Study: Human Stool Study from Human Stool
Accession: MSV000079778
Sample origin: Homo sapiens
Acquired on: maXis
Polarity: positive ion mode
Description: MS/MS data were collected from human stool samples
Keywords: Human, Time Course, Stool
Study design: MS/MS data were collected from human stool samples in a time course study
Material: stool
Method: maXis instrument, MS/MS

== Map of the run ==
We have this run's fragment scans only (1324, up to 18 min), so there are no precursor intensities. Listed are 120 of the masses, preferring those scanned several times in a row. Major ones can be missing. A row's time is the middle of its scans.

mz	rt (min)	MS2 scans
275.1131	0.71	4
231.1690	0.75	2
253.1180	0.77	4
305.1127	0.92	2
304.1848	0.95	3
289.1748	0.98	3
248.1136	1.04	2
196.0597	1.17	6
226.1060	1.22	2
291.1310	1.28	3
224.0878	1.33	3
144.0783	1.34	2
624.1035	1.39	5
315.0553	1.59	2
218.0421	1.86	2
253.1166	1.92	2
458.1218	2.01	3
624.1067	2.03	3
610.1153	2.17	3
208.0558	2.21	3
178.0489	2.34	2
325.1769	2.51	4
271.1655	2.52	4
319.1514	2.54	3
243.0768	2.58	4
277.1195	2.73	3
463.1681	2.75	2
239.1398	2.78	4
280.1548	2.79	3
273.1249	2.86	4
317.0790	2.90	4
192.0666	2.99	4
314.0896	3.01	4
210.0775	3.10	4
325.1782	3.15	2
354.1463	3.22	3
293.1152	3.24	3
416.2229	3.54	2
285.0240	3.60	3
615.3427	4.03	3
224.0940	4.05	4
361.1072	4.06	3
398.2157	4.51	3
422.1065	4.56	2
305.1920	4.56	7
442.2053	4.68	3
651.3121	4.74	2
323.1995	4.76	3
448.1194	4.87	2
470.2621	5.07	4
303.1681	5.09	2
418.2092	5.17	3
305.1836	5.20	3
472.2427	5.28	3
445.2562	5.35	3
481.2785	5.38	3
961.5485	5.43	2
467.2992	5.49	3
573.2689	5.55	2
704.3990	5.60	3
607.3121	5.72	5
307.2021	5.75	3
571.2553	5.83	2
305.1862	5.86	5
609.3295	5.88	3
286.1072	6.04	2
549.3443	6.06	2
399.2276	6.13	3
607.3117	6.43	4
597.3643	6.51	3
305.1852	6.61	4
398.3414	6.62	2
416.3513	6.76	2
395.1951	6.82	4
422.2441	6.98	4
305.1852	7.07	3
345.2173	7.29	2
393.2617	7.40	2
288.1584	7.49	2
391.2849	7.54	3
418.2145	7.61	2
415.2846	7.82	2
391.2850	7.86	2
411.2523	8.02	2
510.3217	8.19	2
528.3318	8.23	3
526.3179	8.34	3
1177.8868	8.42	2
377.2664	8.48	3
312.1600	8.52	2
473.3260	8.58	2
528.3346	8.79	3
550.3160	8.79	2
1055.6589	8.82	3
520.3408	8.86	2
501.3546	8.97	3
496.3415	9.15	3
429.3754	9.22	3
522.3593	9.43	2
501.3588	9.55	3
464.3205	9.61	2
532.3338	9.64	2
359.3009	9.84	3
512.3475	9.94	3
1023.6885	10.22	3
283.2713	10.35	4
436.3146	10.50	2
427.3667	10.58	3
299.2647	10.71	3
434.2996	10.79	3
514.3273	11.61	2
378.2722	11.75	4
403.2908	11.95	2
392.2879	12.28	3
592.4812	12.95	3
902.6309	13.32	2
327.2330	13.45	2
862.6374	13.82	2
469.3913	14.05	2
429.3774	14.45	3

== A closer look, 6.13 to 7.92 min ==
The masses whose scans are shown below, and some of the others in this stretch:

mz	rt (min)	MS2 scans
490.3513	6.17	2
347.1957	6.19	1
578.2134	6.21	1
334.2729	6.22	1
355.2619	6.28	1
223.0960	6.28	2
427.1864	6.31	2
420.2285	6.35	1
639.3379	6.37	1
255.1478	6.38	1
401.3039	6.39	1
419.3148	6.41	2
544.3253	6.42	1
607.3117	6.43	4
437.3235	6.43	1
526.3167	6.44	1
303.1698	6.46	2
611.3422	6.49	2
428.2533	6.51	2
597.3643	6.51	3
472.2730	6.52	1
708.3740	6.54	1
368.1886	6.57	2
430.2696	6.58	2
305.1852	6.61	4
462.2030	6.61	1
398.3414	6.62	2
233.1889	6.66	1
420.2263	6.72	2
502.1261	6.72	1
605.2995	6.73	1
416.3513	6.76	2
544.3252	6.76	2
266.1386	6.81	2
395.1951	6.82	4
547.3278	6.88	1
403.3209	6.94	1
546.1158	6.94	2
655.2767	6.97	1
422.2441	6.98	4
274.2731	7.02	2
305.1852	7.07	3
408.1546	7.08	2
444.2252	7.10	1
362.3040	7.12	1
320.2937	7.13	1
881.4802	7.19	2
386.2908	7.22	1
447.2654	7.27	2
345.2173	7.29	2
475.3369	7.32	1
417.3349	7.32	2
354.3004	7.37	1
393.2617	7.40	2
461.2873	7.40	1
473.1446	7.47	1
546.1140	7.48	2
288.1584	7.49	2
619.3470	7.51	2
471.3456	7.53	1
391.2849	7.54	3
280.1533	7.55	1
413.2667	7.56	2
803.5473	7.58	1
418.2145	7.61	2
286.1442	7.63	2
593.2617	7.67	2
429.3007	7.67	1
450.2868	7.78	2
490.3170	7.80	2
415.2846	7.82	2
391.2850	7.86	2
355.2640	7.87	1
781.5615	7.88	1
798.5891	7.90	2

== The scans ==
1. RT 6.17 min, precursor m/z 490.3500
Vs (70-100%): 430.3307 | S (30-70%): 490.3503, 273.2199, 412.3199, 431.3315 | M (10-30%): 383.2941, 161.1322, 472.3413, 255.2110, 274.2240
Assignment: Likely formula C29H47NO5 ([M+H]+, ion C29H48NO5+). Class: Steroids and steroid derivatives.
Annotated peaks: 161.1322 = C12H17+ | 255.2110 = C19H27+ | 273.2199 = C19H29O+ | 383.2941 = C26H39O2+ | 412.3199 = C27H42NO2+ (loss of C2H6O3) | 430.3307 = C27H44NO3+ (loss of C2H4O2) | 472.3413 = C29H46NO4+ (loss of H2O) | 490.3503 = C29H48NO5+ precursor
Candidates for C29H47NO5 [M+H]+, with the chance of each: 0.15 CC(=O)OC1CC(CO)CNC12OC1CC3C4CCC5CC(O)CCC5(C)C4CCC3(C)C1C2C (in silico) | 0.03 CC(=O)OC1CCC2(C)C(CCC3C2CCC2(C)C3CC3OC4(NCC(CO)CC4O)C(C)C32)C1 (in silico) | 0.82 something else

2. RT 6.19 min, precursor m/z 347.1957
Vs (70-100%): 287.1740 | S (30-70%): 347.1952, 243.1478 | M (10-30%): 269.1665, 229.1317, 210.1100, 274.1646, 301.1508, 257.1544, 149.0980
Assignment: Likely formula C19H26N2O4 ([M+H]+, ion C19H27N2O4+). This scan alone may not settle the call.
Annotated peaks: 210.1100 = C11H16NO3+ | 229.1317 = C14H17N2O+ | 243.1478 = C15H19N2O+ | 257.1544 = C17H21O2+ (loss of C2H6N2O2) | 269.1665 = C17H21N2O+ (loss of C2H6O3) | 287.1740 = C17H23N2O2+ (loss of C2H4O2) | 347.1952 = C19H27N2O4+ precursor

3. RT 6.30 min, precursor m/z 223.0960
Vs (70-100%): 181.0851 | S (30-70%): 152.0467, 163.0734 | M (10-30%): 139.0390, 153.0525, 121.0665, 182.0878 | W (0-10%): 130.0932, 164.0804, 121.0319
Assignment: The ion is C12H15O4+.
Annotated peaks: 139.0390 = C7H7O3+ (loss of C5H8O) | 181.0851 = C10H13O3+ (loss of C2H2O)

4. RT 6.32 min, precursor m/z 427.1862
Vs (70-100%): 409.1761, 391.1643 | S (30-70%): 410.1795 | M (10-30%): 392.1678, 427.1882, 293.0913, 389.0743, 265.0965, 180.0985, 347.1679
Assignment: Best ion formula, uncertain: C23H27N2O6+.
Annotated peaks: 265.0965 = C16H13N2O2+ | 293.0913 = C17H13N2O3+ | 391.1643 = C23H23N2O4+ (loss of 2 H2O) | 409.1761 = C23H25N2O5+ (loss of H2O) | 427.1882 = C23H27N2O6+ precursor

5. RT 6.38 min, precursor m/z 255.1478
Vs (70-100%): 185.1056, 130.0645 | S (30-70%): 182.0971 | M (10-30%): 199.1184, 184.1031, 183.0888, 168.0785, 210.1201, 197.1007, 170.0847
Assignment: Tentative formulas, best first: C16H19N2O+, score 0.38.

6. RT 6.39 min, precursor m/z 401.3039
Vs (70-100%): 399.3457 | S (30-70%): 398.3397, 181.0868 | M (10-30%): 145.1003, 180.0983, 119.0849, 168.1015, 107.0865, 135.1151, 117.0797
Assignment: Best ion formula, uncertain: C26H41O3+. Some main peaks are unassigned, so the spectrum may be mixed.

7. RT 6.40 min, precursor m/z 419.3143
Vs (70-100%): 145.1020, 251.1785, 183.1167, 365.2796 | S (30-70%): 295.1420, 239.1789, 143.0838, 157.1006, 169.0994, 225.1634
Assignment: Best ion formula, uncertain: C26H43O4+. This scan alone may not settle the call.
Annotated peaks: 143.0838 = C11H11+ | 145.1020 = C11H13+ | 157.1006 = C12H13+ | 169.0994 = C13H13+ | 183.1167 = C14H15+ | 225.1634 = C17H21+ | 365.2796 = C26H37O+ (loss of 3 H2O)

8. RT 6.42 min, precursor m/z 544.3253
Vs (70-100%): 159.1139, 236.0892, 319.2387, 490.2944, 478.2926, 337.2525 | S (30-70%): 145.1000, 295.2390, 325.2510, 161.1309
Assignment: Likely formula C31H45NO7 ([M+H]+, ion C31H46NO7+). Class: Steroids and steroid derivatives. This scan alone may not settle the call.
Annotated peaks: 145.1000 = C11H13+ | 161.1309 = C12H17+ | 295.2390 = C22H31+ | 319.2387 = C24H31+ | 325.2510 = C23H33O+ | 337.2525 = C24H33O+ | 478.2926 = C30H40NO4+ | 490.2944 = C31H40NO4+ (loss of 3 H2O)
Candidates for C31H45NO7 [M+H]+, with the chance of each: 0.15 CC(CCC(=O)Nc1ccc(O)c(C(=O)O)c1)C1CCC2C3C(O)CC4CC(O)CCC4(C)C3CC(O)C12C (in silico) | 0.85 something else

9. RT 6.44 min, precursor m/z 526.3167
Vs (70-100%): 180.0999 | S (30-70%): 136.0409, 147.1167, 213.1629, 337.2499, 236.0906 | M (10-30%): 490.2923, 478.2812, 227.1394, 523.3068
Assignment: Neutral losses: 2 H2O to 490.2923. Fragments with one fitting formula: 147.1167 C11H15+.

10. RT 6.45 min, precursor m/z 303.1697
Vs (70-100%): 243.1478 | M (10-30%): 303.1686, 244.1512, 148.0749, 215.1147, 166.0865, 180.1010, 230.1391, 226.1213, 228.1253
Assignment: [M+H]+ of C17H22N2O3; a weak lead is CCC1=C(C)C(=O)NC1=Cc1[nH]c(C)c(CCC(=O)O)c1C or something close to it. Class: Tetrapyrroles and derivatives.
Annotated peaks: 148.0749 = C9H10NO+ | 166.0865 = C9H12NO2+ | 180.1010 = C10H14NO2+ | 226.1213 = C15H16NO+ (loss of C2H7NO2) | 243.1478 = C15H19N2O+ (loss of C2H4O2) | 303.1686 = C17H23N2O3+ precursor
Candidates for C17H22N2O3 [M+H]+, with the chance of each: 0.20 CCC1=C(C)C(=O)NC1=Cc1[nH]c(C)c(CCC(=O)O)c1C | 0.04 CCC1=C(CC)C(=Cc2[nH]cc(CCC(=O)O)c2C)NC1=O | 0.03 CCC1=C(C)C(=O)NC1=Cc1cc(C)c(CCCC(=O)O)[nH]1 | 0.73 something else

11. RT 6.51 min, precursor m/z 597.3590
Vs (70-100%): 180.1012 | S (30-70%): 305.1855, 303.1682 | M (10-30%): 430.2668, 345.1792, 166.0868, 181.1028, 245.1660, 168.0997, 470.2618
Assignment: Tentatively Stercobilinogen, CCC1C(=O)NC(Cc2[nH]c(Cc3[nH]c(CC4NC(=O)C(C)C4CC)c(C)c3CCC(=O)O)c(CCC(=O)O)c2C)C1C (C33H48N4O6, [M+H]+). This scan alone may not settle the call.
Annotated peaks: 166.0868 = C9H12NO2+ | 180.1012 = C10H14NO2+ | 245.1660 = C15H21N2O+ | 305.1855 = C17H25N2O3+ | 430.2668 = C24H36N3O4+ | 470.2618 = C26H36N3O5+
Candidates for C33H48N4O6 [M+H]+, with the chance of each: 0.63 Stercobilinogen, CCC1C(=O)NC(Cc2[nH]c(Cc3[nH]c(CC4NC(=O)C(C)C4CC)c(C)c3CCC(=O)O)c(CCC(=O)O)c2C)C1C | 0.37 something else

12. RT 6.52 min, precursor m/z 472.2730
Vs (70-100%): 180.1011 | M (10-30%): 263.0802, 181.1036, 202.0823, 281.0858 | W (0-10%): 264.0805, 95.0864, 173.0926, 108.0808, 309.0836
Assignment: Fragments with one fitting formula: 108.0808 C7H10N+, 95.0864 C7H11+.

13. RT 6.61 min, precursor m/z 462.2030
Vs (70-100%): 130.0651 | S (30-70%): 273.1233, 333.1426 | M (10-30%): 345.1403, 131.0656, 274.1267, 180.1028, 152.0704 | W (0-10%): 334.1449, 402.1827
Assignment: Best ion formula, uncertain: C26H28N3O5+.
Annotated peaks: 130.0651 = C9H8N+ | 152.0704 = C8H10NO2+ | 180.1028 = C10H14NO2+ | 273.1233 = C15H17N2O3+ | 333.1426 = C17H21N2O5+ | 345.1403 = C25H17N2+ | 402.1827 = C24H24N3O3+ (loss of C2H4O2)

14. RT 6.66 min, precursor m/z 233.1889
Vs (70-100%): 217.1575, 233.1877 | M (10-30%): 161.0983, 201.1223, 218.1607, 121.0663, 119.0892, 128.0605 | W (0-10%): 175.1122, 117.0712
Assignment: Best ion formula, uncertain: C16H25O+. This scan alone may not settle the call.
Annotated peaks: 175.1122 = C12H15O+ (loss of C4H10) | 217.1575 = C15H21O+ (loss of CH4) | 233.1877 = C16H25O+ precursor
Candidates for C16H24O [M+H]+, with the chance of each: 0.18 1-(2,6,6-Trimethyl-2-cyclohexen-1-yl)-1,6-heptadien-3-one, C=CCCC(=O)C=CC1C(C)=CCCC1(C)C | 0.82 something else

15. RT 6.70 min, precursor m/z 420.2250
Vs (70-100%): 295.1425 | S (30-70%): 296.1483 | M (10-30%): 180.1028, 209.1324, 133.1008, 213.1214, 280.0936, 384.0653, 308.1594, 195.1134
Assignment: Fragments with one fitting formula: 133.1008 C10H13+.

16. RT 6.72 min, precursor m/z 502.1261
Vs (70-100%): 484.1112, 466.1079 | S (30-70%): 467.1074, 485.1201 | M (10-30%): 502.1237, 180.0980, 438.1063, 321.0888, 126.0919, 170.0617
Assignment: Neutral losses: H2O to 484.1112, CH2O2 + H2O to 438.1063.

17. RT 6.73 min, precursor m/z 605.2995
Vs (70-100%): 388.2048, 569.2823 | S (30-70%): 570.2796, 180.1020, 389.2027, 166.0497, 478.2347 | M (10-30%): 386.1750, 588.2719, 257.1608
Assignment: Best ion formula, uncertain: C33H41N4O7+. This scan alone may not settle the call.
Annotated peaks: 166.0497 = C8H8NO3+ | 180.1020 = C10H14NO2+ | 257.1608 = C11H21N4O3+ | 386.1750 = C25H24NO3+ | 388.2048 = C17H30N3O7+ | 588.2719 = C33H38N3O7+ (loss of NH3)

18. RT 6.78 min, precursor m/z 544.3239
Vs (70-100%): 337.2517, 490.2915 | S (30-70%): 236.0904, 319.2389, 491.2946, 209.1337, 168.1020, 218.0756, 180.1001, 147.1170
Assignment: Likely formula C31H45NO7 ([M+H]+, ion C31H46NO7+). Class: Steroids and steroid derivatives. This scan alone may not settle the call.
Annotated peaks: 147.1170 = C11H15+ | 168.1020 = C9H14NO2+ | 180.1001 = C10H14NO2+ | 209.1337 = C16H17+ | 236.0904 = C12H14NO4+ | 319.2389 = C24H31+ | 337.2517 = C24H33O+ | 490.2915 = C31H40NO4+ (loss of 3 H2O)
Candidates for C31H45NO7 [M+H]+, with the chance of each: 0.15 CC(CCC(=O)Nc1ccc(O)c(C(=O)O)c1)C1CCC2C3C(O)CC4CC(O)CCC4(C)C3CC(O)C12C (in silico) | 0.85 something else

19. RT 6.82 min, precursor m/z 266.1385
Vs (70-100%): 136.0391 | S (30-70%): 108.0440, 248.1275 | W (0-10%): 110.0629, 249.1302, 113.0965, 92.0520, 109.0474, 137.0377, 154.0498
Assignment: The ion is C14H20NO4+. Class: Benzene and substituted derivatives.
Annotated peaks: 108.0440 = C6H6NO+ | 113.0965 = C7H13O+ | 136.0391 = C7H6NO2+ | 248.1275 = C14H18NO3+ (loss of H2O)

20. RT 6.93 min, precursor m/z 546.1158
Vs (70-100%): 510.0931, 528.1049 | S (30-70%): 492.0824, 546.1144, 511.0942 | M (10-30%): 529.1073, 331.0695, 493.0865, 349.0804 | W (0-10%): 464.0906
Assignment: Likely formula C27H19N3O10 ([M+H]+, ion C27H20N3O10+).
Annotated peaks: 331.0695 = C19H11N2O4+ | 349.0804 = C19H13N2O5+ | 464.0906 = C26H14N3O6+ | 492.0824 = C27H14N3O7+ (loss of 3 H2O) | 510.0931 = C27H16N3O8+ (loss of 2 H2O) | 528.1049 = C27H18N3O9+ (loss of H2O) | 546.1144 = C27H20N3O10+ precursor

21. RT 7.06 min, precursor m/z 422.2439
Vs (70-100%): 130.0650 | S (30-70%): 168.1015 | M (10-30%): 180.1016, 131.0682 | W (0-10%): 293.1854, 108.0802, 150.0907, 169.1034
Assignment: Likely formula C25H31N3O3 ([M+H]+, ion C25H32N3O3+).
Annotated peaks: 108.0802 = C7H10N+ | 130.0650 = C9H8N+ | 150.0907 = C9H12NO+ | 168.1015 = C9H14NO2+ | 180.1016 = C10H14NO2+ | 293.1854 = C16H25N2O3+

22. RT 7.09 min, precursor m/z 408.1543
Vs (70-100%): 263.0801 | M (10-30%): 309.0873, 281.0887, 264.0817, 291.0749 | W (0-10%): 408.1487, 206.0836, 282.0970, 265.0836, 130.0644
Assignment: Likely formula C22H21N3O5 ([M+H]+, ion C22H22N3O5+).
Annotated peaks: 130.0644 = C9H8N+ | 263.0801 = C16H11N2O2+ | 281.0887 = C16H13N2O3+ | 291.0749 = C17H11N2O3+ | 309.0873 = C17H13N2O4+ (loss of C5H9NO)
Candidates for C22H21N3O5 [M+H]+, with the chance of each: 0.21 CC(C)C(NC(=O)c1cc2c([nH]c3ccccc32)c(-c2ccc(CO)o2)n1)C(=O)O (in silico) | 0.79 something else

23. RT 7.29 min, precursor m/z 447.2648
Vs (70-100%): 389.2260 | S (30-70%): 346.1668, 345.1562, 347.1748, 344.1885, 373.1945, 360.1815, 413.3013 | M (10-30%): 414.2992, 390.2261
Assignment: No annotation.

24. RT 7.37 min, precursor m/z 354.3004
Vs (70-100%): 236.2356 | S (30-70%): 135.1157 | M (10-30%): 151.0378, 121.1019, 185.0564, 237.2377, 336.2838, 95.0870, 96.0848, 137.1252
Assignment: The ion is C21H40NO3+.

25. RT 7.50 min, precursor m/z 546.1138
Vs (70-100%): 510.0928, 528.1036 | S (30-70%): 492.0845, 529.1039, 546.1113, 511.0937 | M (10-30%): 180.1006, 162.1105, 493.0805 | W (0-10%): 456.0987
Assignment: Likely formula C27H19N3O10 ([M+H]+, ion C27H20N3O10+).
Annotated peaks: 492.0845 = C27H14N3O7+ (loss of 3 H2O) | 510.0928 = C27H16N3O8+ (loss of 2 H2O) | 528.1036 = C27H18N3O9+ (loss of H2O) | 546.1113 = C27H20N3O10+ precursor

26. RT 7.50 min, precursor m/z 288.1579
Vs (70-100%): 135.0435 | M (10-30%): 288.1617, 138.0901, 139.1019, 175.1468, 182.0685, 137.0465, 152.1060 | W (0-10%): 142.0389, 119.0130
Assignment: Tentatively Piperanine, O=C(C=CCCc1ccc2c(c1)OCO2)N1CCCCC1 (C17H21NO3, [M+H]+).
Annotated peaks: 135.0435 = C8H7O2+ | 138.0901 = C8H12NO+ | 152.1060 = C9H14NO+ | 175.1468 = C13H19+ | 288.1617 = C17H22NO3+ precursor
Candidates for C17H21NO3 [M+H]+, with the chance of each: 0.56 Piperanine, O=C(C=CCCc1ccc2c(c1)OCO2)N1CCCCC1 | 0.44 something else

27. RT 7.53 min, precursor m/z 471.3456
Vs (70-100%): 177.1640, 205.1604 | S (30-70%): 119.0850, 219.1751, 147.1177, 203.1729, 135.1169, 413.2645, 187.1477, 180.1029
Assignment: The ion is C30H47O4+.

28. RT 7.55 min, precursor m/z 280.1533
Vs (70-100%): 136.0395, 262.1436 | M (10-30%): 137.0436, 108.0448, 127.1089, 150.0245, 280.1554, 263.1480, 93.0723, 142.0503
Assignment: Best ion formula, uncertain: C15H22NO4+.
Annotated peaks: 108.0448 = C6H6NO+ | 136.0395 = C7H6NO2+ | 142.0503 = C6H8NO3+ | 262.1436 = C15H20NO3+ (loss of H2O) | 280.1554 = C15H22NO4+ precursor

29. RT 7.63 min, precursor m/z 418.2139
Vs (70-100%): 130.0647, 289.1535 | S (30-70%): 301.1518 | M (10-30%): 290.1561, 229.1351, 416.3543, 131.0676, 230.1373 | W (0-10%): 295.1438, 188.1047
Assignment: Likely formula C25H27N3O3 ([M+H]+, ion C25H28N3O3+).
Annotated peaks: 130.0647 = C9H8N+ | 229.1351 = C14H17N2O+ | 289.1535 = C16H21N2O3+ | 295.1438 = C18H19N2O2+ | 301.1518 = C17H21N2O3+

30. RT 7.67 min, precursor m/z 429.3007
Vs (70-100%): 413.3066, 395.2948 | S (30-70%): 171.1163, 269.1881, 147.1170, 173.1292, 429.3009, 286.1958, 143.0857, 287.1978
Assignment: Best ion formula, uncertain: C27H41O4+.

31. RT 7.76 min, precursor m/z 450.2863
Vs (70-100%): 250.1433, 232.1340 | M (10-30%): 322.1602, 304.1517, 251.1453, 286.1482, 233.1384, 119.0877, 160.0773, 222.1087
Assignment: Best ion formula, uncertain: C25H40NO6+. This scan alone may not settle the call.
Annotated peaks: 232.1340 = C14H18NO2+ | 250.1433 = C14H20NO3+ | 304.1517 = C17H22NO4+

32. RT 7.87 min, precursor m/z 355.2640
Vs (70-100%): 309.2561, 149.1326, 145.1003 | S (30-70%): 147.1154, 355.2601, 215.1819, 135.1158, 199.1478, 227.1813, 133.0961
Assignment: The ion is C24H35O2+. Class: Steroids and steroid derivatives. May be an in-source fragment.
Annotated peaks: 135.1158 = C10H15+ | 145.1003 = C11H13+ | 147.1154 = C11H15+ | 149.1326 = C11H17+ | 199.1478 = C15H19+ | 309.2561 = C23H33+ (loss of CH2O2) | 355.2601 = C24H35O2+ precursor

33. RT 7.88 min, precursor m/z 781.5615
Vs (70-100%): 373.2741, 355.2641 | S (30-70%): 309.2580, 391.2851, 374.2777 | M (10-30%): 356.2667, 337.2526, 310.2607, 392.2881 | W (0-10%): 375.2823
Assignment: The ion is C48H77O8+. Class: Steroids and steroid derivatives.
Annotated peaks: 309.2580 = C23H33+ | 337.2526 = C24H33O+ | 355.2641 = C24H35O2+ | 373.2741 = C24H37O3+ | 391.2851 = C24H39O4+

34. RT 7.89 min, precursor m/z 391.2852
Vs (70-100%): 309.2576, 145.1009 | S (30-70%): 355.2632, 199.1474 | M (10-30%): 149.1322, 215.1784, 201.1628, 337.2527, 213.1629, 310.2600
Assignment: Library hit: 12-Ketolithocholic acid; C24H38O4; [M+H]+; C1(O)CCC2(C)C(CCC3C2CC(=O)C2(C)C(C(C)CCC(=O)O)CCC32)C1. Stereochemistry is not determined. Compound class: Lipids and lipid-like molecules > Steroids and steroid derivatives.
Annotated peaks: 145.1009 = C11H13+ | 149.1322 = C11H17+ | 199.1474 = C15H19+ | 201.1628 = C15H21+ | 213.1629 = C16H21+ | 215.1784 = C16H23+ | 309.2576 = C23H33+ | 337.2527 = C24H33O+ (loss of 3 H2O) | 355.2632 = C24H35O2+ (loss of 2 H2O)

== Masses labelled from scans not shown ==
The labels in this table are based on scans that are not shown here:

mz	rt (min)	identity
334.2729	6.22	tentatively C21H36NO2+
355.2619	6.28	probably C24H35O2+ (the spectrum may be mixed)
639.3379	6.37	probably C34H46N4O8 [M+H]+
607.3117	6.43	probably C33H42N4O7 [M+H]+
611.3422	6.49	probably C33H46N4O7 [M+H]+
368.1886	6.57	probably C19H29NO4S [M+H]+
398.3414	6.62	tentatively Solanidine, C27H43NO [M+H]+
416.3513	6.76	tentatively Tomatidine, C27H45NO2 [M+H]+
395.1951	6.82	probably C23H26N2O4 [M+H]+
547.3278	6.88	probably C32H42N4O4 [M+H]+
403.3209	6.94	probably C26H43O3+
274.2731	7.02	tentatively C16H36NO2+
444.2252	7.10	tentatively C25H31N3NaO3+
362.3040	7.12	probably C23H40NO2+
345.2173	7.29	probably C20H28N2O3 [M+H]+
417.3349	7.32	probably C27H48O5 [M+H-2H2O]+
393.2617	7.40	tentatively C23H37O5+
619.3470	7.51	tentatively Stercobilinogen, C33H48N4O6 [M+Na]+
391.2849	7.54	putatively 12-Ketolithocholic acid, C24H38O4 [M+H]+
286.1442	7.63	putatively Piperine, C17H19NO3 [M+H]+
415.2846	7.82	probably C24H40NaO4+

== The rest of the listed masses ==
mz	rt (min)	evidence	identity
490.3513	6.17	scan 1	probably C29H47NO5 [M+H]+
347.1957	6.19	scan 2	probably C19H26N2O4 [M+H]+
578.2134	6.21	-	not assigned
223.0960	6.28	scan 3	C12H15O4+
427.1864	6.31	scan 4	tentatively C23H27N2O6+
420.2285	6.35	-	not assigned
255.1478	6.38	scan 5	not assigned
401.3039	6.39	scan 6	tentatively C26H41O3+ (the spectrum may be mixed)
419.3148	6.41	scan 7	tentatively C26H43O4+
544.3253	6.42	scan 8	probably C31H45NO7 [M+H]+
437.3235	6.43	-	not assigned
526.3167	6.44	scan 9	not assigned
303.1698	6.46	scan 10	tentatively CCC1=C(C)C(=O)NC1=Cc1[nH]c(C)c(CCC(=O)O)c1C or an isomer, C17H22N2O3 [M+H]+
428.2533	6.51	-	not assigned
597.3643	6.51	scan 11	tentatively Stercobilinogen, C33H48N4O6 [M+H]+
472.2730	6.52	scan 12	not assigned
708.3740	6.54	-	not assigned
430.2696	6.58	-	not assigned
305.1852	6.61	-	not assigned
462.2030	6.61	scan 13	tentatively C26H28N3O5+
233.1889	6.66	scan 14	tentatively C16H25O+
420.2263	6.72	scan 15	not assigned
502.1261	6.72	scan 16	not assigned
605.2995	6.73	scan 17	tentatively C33H41N4O7+
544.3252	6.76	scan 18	probably C31H45NO7 [M+H]+
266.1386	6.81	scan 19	C14H20NO4+
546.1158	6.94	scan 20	probably C27H19N3O10 [M+H]+
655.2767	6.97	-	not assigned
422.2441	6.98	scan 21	probably C25H31N3O3 [M+H]+
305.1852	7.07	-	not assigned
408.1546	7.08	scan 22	probably C22H21N3O5 [M+H]+
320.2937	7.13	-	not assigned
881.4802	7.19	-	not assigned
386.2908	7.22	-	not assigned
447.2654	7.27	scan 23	not assigned
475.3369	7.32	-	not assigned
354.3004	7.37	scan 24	probably C21H40NO3+
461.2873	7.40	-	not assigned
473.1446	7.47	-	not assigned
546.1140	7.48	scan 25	probably C27H19N3O10 [M+H]+
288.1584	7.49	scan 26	tentatively Piperanine, C17H21NO3 [M+H]+
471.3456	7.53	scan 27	probably C30H47O4+
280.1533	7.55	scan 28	tentatively C15H22NO4+
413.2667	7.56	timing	probably [M+Na]+ of the molecule that gives 391.2849 (putatively 12-Ketolithocholic acid)
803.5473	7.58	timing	probably [2M+Na]+ of the molecule that gives 391.2849 (putatively 12-Ketolithocholic acid)
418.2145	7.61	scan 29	probably C25H27N3O3 [M+H]+
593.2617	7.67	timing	probably [2M+Na]+ of the molecule that gives 286.1442 (putatively Piperine)
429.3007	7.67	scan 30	tentatively C27H41O4+
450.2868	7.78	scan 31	tentatively C25H40NO6+
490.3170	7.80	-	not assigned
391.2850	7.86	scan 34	putatively 12-Ketolithocholic acid, C24H38O4 [M+H]+
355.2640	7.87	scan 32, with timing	probably [M+H-2H2O]+ of the molecule that gives 391.2850 (putatively 12-Ketolithocholic acid)
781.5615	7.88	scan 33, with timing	probably [2M+H]+ of the molecule that gives 391.2850 (putatively 12-Ketolithocholic acid)
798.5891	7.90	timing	probably [2M+NH4]+ of the molecule that gives 391.2850 (putatively 12-Ketolithocholic acid)

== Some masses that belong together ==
- At 7.54 min, 3 masses probably come from one molecule, putatively 12-Ketolithocholic acid (C24H38O4): 391.2849 [M+H]+, 413.2667 [M+Na]+ and 803.5473 [2M+Na]+.
- At 7.63 min, 2 masses probably come from one molecule, putatively Piperine (C17H19NO3): 286.1442 [M+H]+ and 593.2617 [2M+Na]+.
- At 7.86 min, 4 masses probably come from one molecule, putatively 12-Ketolithocholic acid (C24H38O4): 391.2850 [M+H]+, 355.2640 [M+H-2H2O]+, 781.5615 [2M+H]+ and 798.5891 [2M+NH4]+.